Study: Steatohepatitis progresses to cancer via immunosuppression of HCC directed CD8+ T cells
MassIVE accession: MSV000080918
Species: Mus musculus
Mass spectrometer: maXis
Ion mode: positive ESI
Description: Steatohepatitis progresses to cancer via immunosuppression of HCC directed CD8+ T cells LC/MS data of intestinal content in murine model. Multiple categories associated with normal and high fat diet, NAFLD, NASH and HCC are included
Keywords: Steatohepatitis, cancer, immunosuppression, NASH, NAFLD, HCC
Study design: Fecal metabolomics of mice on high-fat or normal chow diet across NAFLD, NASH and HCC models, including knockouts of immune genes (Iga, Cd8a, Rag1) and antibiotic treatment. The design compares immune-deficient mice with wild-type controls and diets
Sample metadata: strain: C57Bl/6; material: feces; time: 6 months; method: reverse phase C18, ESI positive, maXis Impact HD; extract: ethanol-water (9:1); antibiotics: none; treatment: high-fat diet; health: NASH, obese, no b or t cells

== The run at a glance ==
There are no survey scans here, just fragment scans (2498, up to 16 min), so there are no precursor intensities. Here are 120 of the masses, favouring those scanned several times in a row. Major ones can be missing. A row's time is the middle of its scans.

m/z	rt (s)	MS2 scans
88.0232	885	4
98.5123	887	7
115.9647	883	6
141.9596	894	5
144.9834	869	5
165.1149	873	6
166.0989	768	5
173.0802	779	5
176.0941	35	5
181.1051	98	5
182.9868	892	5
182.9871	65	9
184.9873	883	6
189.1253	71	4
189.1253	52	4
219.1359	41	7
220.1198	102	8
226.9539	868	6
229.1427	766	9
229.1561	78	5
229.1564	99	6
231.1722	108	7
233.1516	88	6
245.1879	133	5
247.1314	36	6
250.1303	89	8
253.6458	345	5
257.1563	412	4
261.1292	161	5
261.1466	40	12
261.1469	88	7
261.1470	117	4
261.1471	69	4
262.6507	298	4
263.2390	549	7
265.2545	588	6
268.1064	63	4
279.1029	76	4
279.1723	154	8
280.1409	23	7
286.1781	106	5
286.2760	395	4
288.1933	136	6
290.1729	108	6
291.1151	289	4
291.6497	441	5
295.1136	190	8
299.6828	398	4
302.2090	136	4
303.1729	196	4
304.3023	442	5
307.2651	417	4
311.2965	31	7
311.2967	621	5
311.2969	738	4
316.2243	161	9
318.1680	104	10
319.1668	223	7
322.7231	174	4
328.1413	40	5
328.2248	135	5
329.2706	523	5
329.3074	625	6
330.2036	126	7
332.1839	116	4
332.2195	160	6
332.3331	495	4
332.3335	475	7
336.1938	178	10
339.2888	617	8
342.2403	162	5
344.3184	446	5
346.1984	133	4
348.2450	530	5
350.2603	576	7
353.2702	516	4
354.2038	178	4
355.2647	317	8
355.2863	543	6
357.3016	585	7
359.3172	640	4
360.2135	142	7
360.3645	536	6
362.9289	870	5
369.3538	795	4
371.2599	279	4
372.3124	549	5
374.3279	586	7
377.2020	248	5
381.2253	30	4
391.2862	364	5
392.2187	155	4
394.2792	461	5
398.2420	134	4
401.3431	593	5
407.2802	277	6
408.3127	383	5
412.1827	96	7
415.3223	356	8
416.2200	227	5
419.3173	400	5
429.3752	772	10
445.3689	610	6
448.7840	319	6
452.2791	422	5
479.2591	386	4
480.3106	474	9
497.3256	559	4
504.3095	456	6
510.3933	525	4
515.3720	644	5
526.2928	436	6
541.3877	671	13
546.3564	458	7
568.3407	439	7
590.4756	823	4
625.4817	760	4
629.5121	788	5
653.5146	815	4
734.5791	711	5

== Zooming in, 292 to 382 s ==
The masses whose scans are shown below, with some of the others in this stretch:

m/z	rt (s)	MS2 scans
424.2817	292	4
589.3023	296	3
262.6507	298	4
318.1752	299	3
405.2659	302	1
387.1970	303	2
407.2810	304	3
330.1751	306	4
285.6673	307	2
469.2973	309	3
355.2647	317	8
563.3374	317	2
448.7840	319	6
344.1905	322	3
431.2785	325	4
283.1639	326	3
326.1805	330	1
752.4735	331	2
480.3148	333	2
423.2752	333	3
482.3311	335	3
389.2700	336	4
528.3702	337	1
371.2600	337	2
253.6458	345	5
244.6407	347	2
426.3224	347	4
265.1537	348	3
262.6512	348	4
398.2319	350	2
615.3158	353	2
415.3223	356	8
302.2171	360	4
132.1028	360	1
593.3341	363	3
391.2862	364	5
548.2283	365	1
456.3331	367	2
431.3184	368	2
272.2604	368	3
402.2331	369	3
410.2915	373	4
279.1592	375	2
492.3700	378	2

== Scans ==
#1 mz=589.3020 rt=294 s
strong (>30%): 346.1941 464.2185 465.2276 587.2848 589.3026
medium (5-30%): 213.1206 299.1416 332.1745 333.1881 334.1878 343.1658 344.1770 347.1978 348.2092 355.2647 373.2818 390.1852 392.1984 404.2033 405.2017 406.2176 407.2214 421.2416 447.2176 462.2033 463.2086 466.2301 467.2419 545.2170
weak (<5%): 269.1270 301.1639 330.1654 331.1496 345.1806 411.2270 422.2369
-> Ion C33H41N4O6+, likely [M+H]+ of C33H40N4O6; structure open. Estimated probability 0.96. Class: Tetrapyrroles and derivatives.
Peak formulas, by exact mass: 589.3026 C33H41N4O6+ (precursor); 467.2419 C28H35O6+; 465.2276 C28H33O6+; 464.2185 C26H30N3O5+; 463.2086 C30H27N2O3+; 462.2033 C26H28N3O5+; 447.2176 C28H31O5+; 422.2369 C26H32NO4+; 405.2017 C21H29N2O6+; 392.1984 C23H26N3O3+; 390.1852 C23H24N3O3+; 355.2647 C24H35O2+; 348.2092 C22H26N3O+; 346.1941 C22H24N3O+; 344.1770 C22H22N3O+; 333.1881 C23H25O2+; 330.1654 C14H24N3O6+; 301.1639 C15H25O6+; 299.1416 C17H19N2O3+; 269.1270 C11H17N4O4+; 213.1206 C5H17N4O5+
Ranked candidates for C33H40N4O6 [M+H]+: CC=C1C(=Cc2[nH]c(C=C3N=C(CC4NC(=O)C(CC)=C4C)C(C)=C3CCC(=O)O)c(CCC(=O)O)c2C)NC(=O)C1C (in silico), p=11%; none of these, p=89%

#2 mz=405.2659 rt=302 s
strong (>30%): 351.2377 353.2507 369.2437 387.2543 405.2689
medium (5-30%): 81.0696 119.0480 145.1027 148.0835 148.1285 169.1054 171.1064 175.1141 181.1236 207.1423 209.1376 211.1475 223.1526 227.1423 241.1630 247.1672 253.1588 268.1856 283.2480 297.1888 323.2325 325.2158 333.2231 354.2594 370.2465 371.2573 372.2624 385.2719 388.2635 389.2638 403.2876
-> Composition C24H37O5+; not identified further. Estimated probability 0.94.
Peak formulas, by exact mass: 405.2689 C24H37O5+ (precursor); 387.2543 C24H35O4+ loss of H2O; 369.2437 C24H33O3+ loss of 2 H2O; 333.2231 C24H29O+; 325.2158 C22H29O2+; 227.1423 C16H19O+; 211.1475 C16H19+; 209.1376 C9H21O5+; 181.1236 C11H17O2+; 175.1141 C12H15O+; 145.1027 C11H13+; 81.0696 C6H9+
Ranked candidates for C24H36O5 [M+H]+: 2beta,3beta-Dihydroxy-6-oxo-5alpha-chol-7-en-24-oic acid, CC(CCC(=O)O)C1CCC2C3=CC(=O)C4CC(O)C(O)CC4(C)C3CCC21C, p=21%; 3alpha,12alpha-Dihydroxy-6-oxo-5beta-chol-7-en-24-oic Acid, CC(CCC(=O)O)C1CCC2C3=CC(=O)C4CC(O)CCC4(C)C3CC(O)C21C, p=14%; 6,7-diketolithocholic acid, CC(CCC(=O)O)C1CCC2C3C(=O)C(=O)C4CC(O)CCC4(C)C3CCC12C, p=9%; 3alpha-Hydroxy-1,7-dioxo-5beta-cholan-24-oic Acid, CC(CCC(=O)O)C1CCC2C3C(=O)CC4CC(O)CC(=O)C4(C)C3CCC12C, p=5%; none of these, p=51%

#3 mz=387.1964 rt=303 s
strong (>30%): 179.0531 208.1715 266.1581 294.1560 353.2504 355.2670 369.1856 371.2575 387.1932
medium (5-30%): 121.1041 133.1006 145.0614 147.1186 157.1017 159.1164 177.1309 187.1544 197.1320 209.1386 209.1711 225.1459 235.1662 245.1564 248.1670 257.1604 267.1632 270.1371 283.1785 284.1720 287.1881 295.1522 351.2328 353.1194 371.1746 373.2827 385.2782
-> Mass differences fit H2O to 369.1856, C6H10O5 to 225.1459. Candidate ion formulas, none certain: C18H31N2O5S+, score 0.43.

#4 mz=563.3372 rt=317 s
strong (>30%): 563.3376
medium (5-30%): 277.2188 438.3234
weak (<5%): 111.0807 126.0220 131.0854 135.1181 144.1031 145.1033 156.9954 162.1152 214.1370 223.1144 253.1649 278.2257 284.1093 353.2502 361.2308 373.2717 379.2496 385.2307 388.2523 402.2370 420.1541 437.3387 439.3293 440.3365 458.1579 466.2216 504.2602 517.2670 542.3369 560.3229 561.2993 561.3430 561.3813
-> Best ion formula, uncertain: C27H51N2O8S+. A better scan would help confirm this. Estimated probability 0.70.
Peak formulas, by exact mass: 563.3376 C27H51N2O8S+ (precursor); 504.2602 C24H42NO8S+ loss of C3H9N; 440.3365 C25H46NO5+; 388.2523 C20H38NO4S+; 373.2717 C19H37N2O5+; 156.9954 C6H5O3S+; 145.1033 C11H13+; 144.1031 C7H14NO2+; 135.1181 C10H15+; 131.0854 C10H11+; 126.0220 C2H8NO3S+; 111.0807 C7H11O+
Ranked candidates for C27H50N2O8S [M+H]+: C[N+](C)(C)CC(CC(=O)[O-])OC(=O)CCCCCCCC=CCCCCCCCC(=O)NCCS(=O)(=O)O (in silico), p=11%; none of these, p=89%

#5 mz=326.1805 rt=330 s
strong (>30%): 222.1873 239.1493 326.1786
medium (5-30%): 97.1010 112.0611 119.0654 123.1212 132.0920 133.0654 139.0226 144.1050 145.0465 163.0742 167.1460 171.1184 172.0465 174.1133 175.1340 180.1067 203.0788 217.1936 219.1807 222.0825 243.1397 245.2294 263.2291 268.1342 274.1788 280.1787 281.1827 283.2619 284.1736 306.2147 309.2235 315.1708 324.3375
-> Best ion formula, uncertain: C17H28NO3S+. This ion alone may not settle the call.

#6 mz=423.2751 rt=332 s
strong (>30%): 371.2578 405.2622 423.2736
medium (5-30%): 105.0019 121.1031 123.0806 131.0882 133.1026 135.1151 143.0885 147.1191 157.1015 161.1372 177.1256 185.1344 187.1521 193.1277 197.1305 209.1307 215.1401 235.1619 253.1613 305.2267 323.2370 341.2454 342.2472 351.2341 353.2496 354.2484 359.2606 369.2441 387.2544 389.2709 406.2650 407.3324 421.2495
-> Best ion formula, uncertain: C24H39O6+. Estimated probability 0.87.
Peak formulas, by exact mass: 423.2736 C24H39O6+ (precursor); 405.2622 C24H37O5+ loss of H2O; 387.2544 C24H35O4+ loss of 2 H2O; 369.2441 C24H33O3+ loss of 3 H2O; 359.2606 C23H35O3+ loss of CH2O2 + H2O; 351.2341 C24H31O2+; 323.2370 C23H31O+; 305.2267 C23H29+; 185.1344 C14H17+; 157.1015 C12H13+; 147.1191 C11H15+; 133.1026 C10H13+; 123.0806 C8H11O+; 121.1031 C9H13+

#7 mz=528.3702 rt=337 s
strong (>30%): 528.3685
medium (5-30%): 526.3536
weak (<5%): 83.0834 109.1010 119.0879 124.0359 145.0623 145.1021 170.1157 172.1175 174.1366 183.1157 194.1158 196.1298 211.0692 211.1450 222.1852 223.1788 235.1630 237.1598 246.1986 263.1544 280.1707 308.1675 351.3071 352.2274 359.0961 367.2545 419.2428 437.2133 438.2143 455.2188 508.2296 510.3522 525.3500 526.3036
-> Best ion formula, uncertain: C32H50NO5+. This ion alone may not settle the call.

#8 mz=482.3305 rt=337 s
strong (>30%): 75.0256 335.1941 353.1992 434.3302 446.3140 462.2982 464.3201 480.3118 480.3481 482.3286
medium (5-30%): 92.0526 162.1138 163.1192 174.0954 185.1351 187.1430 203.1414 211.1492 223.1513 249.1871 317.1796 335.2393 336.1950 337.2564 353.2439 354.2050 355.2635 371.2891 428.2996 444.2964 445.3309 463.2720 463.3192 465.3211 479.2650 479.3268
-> Ion C27H48NO4S+, likely [M+H]+ of C27H47NO4S; structure open. Estimated probability 0.92. Class: Steroids and steroid derivatives.
Peak formulas, by exact mass: 482.3286 C27H48NO4S+ (precursor); 464.3201 C27H46NO3S+ loss of H2O; 446.3140 C27H44NO2S+ loss of 2 H2O; 434.3302 C26H44NO4+ loss of CH4S; 428.2996 C27H42NOS+ loss of 3 H2O; 355.2635 C24H35O2+; 317.1796 C16H29O4S+; 211.1492 C16H19+; 174.0954 C8H16NOS+; 162.1138 C7H16NO3+; 92.0526 C3H10NS+; 75.0256 C3H7S+
Ranked candidates for C27H47NO4S [M+H]+: CSCCNC(=O)CCC(C)C1CCC2C3C(O)C(O)C4CC(O)CCC4(C)C3CCC12C, p=26%; CSCCNC(=O)CCC(C)C1CCC2C3C(O)CC4CC(O)CCC4(C)C3CC(O)C12C, p=11%; CSCCNC1CCC2(C)C(C1)CC(O)C1C2CC(O)C2(C)C(C(C)CCC(=O)O)CCC12, p=7%; none of these, p=56%

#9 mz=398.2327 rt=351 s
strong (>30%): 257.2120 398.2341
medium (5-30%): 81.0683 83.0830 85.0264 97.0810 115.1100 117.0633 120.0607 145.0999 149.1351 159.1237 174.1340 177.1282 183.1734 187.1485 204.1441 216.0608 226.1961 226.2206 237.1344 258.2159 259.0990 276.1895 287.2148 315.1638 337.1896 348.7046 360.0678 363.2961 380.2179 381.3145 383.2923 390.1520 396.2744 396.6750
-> Fragments are those of a lysophosphatidylethanolamine. Mass fits LPE 12:0, C17H36NO7P, as [M+H]+.
Peak formulas, by exact mass: 398.2341 C17H37NO7P+ (precursor); 380.2179 C17H35NO6P+ loss of H2O; 257.2120 C15H29O3+; 187.1485 C14H19+; 177.1282 C12H17O+

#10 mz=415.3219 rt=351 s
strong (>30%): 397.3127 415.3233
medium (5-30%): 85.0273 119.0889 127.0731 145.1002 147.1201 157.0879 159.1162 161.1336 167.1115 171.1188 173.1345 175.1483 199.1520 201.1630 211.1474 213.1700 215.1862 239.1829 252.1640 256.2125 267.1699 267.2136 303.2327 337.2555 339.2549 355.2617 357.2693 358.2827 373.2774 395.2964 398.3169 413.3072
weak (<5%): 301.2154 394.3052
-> Composition C27H43O3+; not identified further. Estimated probability 0.96.
Peak formulas, by exact mass: 415.3233 C27H43O3+ (precursor); 397.3127 C27H41O2+ loss of H2O; 373.2774 C24H37O3+ loss of C3H6; 355.2617 C24H35O2+ loss of C3H8O; 337.2555 C24H33O+; 303.2327 C20H31O2+; 301.2154 C20H29O2+; 267.2136 C20H27+; 239.1829 C18H23+; 211.1474 C16H19+; 201.1630 C15H21+; 175.1483 C13H19+; 173.1345 C13H17+; 171.1188 C13H15+; 161.1336 C12H17+; 159.1162 C12H15+; 157.0879 C8H13O3+; 85.0273 C4H5O2+

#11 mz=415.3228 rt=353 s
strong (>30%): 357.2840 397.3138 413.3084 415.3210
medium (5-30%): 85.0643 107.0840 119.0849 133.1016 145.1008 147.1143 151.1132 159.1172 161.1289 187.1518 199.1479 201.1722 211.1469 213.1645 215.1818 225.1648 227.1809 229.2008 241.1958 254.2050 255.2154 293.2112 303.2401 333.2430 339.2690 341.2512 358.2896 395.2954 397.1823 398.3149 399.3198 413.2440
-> Composition C27H43O3+; not identified further. Estimated probability 0.94. Class: Steroids and steroid derivatives.
Peak formulas, by exact mass: 415.3210 C27H43O3+ (precursor); 397.3138 C27H41O2+ loss of H2O; 357.2840 C24H37O2+ loss of C3H6O; 341.2512 C23H33O2+ loss of C4H10O; 339.2690 C24H35O+ loss of C3H8O2; 333.2430 C21H33O3+ loss of C6H10; 293.2112 C18H29O3+; 241.1958 C18H25+; 227.1809 C17H23+; 225.1648 C17H21+; 215.1818 C16H23+; 213.1645 C16H21+; 199.1479 C15H19+; 159.1172 C12H15+; 151.1132 C10H15O+; 145.1008 C11H13+; 133.1016 C10H13+; 119.0849 C9H11+; 85.0643 C5H9O+

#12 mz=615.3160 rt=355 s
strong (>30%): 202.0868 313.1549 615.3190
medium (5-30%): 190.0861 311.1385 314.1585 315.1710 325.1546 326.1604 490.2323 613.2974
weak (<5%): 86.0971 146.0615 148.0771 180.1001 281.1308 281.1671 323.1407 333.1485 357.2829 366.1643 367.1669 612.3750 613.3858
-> Ion C33H44N4NaO6+, likely [M+Na]+ of C33H44N4O6; structure open. Estimated probability 0.91. Class: Tetrapyrroles and derivatives.
Peak formulas, by exact mass: 615.3190 C33H44N4NaO6+ (precursor); 281.1671 C18H21N2O+; 148.0771 C9H10NO+; 146.0615 C9H8NO+; 86.0971 C5H12N+
Ranked candidates for C33H44N4O6 [M+Na]+: CCC1=C(C)C(Cc2[nH]c(Cc3[nH]c(CC4NC(=O)C(CC)=C4C)c(C)c3CCC(=O)O)c(CCC(=O)O)c2C)NC1=O, p=27%; Urobilinogen, CCC1=C(C)C(Cc2[nH]c(Cc3[nH]c(CC4NC(=O)C(C)=C4CC)c(C)c3CCC(=O)O)c(CCC(=O)O)c2C)NC1=O, p=26%; none of these, p=47%

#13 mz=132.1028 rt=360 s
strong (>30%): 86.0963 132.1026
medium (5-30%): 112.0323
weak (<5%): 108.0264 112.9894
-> Ion C6H14NO2+, likely [M+H]+ of C6H13NO2; structure open. Estimated probability 0.96. Class: Carboxylic acids and derivatives.
Peak formulas, by exact mass: 132.1026 C6H14NO2+ (precursor); 86.0963 C5H12N+ loss of CH2O2
Ranked candidates for C6H13NO2 [M+H]+: Isoleucine, CCC(C)C(N)C(=O)O, p=27%; Leucine, CC(C)CC(N)C(=O)O, p=5%; none of these, p=68%

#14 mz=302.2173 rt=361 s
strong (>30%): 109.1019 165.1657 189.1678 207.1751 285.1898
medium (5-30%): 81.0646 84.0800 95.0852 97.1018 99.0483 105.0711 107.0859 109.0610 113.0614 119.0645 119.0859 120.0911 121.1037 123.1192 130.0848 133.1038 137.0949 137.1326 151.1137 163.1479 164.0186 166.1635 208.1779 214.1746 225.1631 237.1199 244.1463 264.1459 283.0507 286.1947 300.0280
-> Composition C16H32NO2S+; not identified further. Estimated probability 0.97.
Peak formulas, by exact mass: 285.1898 C16H29O2S+ loss of NH3; 207.1751 C14H23O+; 189.1678 C11H25S+; 165.1657 C12H21+; 163.1479 C12H19+; 151.1137 C10H15O+; 137.1326 C10H17+; 133.1038 C7H17S+; 119.0859 C9H11+; 113.0614 C6H9O2+; 109.1019 C8H13+; 107.0859 C8H11+; 105.0711 C8H9+; 97.1018 C7H13+; 95.0852 C7H11+; 84.0800 C5H10N+

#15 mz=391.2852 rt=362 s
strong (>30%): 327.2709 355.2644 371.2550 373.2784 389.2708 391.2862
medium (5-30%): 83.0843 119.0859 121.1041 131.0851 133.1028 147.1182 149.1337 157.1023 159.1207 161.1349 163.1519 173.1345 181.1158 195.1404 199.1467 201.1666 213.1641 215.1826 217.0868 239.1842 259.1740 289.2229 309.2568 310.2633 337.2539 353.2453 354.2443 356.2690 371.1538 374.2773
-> Composition C24H39O4+; not identified further. Estimated probability 1.00. Class: Steroids and steroid derivatives.
Peak formulas, by exact mass: 391.2862 C24H39O4+ (precursor); 373.2784 C24H37O3+ loss of H2O; 355.2644 C24H35O2+ loss of 2 H2O; 337.2539 C24H33O+ loss of 3 H2O; 327.2709 C23H35O+ loss of CH2O2 + H2O; 309.2568 C23H33+; 215.1826 C16H23+; 213.1641 C16H21+; 201.1666 C15H21+; 195.1404 C12H19O2+; 173.1345 C13H17+; 157.1023 C12H13+; 149.1337 C11H17+; 147.1182 C11H15+; 133.1028 C10H13+; 131.0851 C10H11+; 119.0859 C9H11+

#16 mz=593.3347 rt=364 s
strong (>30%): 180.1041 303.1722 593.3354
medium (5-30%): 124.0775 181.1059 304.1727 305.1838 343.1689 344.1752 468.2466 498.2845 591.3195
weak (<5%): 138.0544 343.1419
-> Ion C33H45N4O6+, likely [M+H]+ of C33H44N4O6; structure open. Estimated probability 0.96.
Peak formulas, by exact mass: 593.3354 C33H45N4O6+ (precursor); 498.2845 C29H40NO6+ loss of C4H5N3; 343.1419 C17H19N4O4+; 305.1838 C12H25N4O5+; 303.1722 C17H23N2O3+; 180.1041 C10H14NO2+; 124.0775 C7H10NO+
Ranked candidates for C33H44N4O6 [M+H]+: Urobilinogen, CCC1=C(C)C(Cc2[nH]c(Cc3[nH]c(CC4NC(=O)C(C)=C4CC)c(C)c3CCC(=O)O)c(CCC(=O)O)c2C)NC1=O, p=47%; CCC1=C(C)C(Cc2[nH]c(Cc3[nH]c(CC4NC(=O)C(CC)=C4C)c(C)c3CCC(=O)O)c(CCC(=O)O)c2C)NC1=O, p=14%; none of these, p=39%

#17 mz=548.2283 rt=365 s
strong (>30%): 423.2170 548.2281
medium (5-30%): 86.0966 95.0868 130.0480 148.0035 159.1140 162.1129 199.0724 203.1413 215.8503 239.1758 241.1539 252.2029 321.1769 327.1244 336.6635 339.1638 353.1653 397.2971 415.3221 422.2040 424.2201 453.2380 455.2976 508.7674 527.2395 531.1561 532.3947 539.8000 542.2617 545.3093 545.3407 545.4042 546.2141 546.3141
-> By mass alone: 95.0868 C7H11+, 86.0966 C5H12N+. Possible markers: 86.0966 (leucine or isoleucine immonium).

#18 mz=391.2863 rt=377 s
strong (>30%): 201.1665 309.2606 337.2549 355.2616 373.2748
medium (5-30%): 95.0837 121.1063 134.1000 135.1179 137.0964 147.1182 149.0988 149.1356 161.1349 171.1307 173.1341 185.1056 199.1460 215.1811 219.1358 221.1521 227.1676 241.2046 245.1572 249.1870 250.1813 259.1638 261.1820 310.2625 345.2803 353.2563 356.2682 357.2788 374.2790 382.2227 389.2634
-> Composition C24H39O4+; not identified further. Estimated probability 0.99. Class: Steroids and steroid derivatives.
Peak formulas, by exact mass: 373.2748 C24H37O3+ loss of H2O; 355.2616 C24H35O2+ loss of 2 H2O; 345.2803 C23H37O2+ loss of CH2O2; 337.2549 C24H33O+ loss of 3 H2O; 309.2606 C23H33+; 249.1870 C16H25O2+; 245.1572 C16H21O2+; 215.1811 C16H23+; 201.1665 C15H21+; 173.1341 C13H17+; 147.1182 C11H15+; 137.0964 C9H13O+; 135.1179 C10H15+

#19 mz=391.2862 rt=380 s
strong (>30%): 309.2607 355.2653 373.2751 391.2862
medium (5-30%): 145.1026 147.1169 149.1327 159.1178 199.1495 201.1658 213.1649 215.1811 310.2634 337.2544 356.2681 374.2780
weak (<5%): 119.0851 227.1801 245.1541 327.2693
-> Putatively 12-Ketolithocholic acid (C24H38O4, [M+H]+): C1(O)CCC2(C)C(CCC3C2CC(=O)C2(C)C(C(C)CCC(=O)O)CCC32)C1. Class: Lipids and lipid-like molecules > Steroids and steroid derivatives.
Peak formulas, by exact mass: 391.2862 C24H39O4+ (precursor); 373.2751 C24H37O3+ loss of H2O; 355.2653 C24H35O2+ loss of 2 H2O; 337.2544 C24H33O+ loss of 3 H2O; 327.2693 C23H35O+ loss of CH2O2 + H2O; 309.2607 C23H33+; 245.1541 C16H21O2+; 227.1801 C17H23+; 215.1811 C16H23+; 213.1649 C16H21+; 201.1658 C15H21+; 199.1495 C15H19+; 149.1327 C11H17+; 145.1026 C11H13+

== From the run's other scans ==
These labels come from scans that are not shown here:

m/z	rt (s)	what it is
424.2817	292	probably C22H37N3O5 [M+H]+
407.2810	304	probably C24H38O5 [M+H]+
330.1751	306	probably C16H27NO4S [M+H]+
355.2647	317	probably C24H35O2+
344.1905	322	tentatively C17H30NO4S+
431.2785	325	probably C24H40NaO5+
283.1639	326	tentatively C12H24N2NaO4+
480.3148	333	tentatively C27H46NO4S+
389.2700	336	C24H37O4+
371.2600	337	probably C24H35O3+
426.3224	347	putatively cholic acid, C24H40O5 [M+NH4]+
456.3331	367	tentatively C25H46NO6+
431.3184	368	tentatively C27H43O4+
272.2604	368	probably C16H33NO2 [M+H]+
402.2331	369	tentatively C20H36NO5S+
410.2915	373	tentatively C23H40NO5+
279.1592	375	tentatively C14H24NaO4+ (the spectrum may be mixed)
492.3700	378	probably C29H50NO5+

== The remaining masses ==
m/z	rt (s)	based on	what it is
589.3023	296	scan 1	probably C33H40N4O6 [M+H]+
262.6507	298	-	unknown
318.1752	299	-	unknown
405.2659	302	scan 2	C24H37O5+
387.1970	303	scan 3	unknown
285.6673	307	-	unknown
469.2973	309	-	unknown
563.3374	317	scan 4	tentatively C27H51N2O8S+
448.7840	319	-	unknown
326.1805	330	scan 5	tentatively C17H28NO3S+
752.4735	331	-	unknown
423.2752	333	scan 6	tentatively C24H39O6+
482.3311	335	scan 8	probably C27H47NO4S [M+H]+
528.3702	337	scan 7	tentatively C32H50NO5+
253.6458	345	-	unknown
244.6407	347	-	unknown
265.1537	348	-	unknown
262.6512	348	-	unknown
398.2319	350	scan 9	LPE 12:0, C17H36NO7P [M+H]+
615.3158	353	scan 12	probably C33H44N4O6 [M+Na]+
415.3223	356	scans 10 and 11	C27H43O3+
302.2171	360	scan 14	C16H32NO2S+
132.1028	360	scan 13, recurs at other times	probably C6H13NO2 [M+H]+ (perhaps background, or a peak's tail)
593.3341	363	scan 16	probably C33H44N4O6 [M+H]+
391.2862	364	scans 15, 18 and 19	putatively 12-Ketolithocholic acid, C24H38O4 [M+H]+
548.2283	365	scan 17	unknown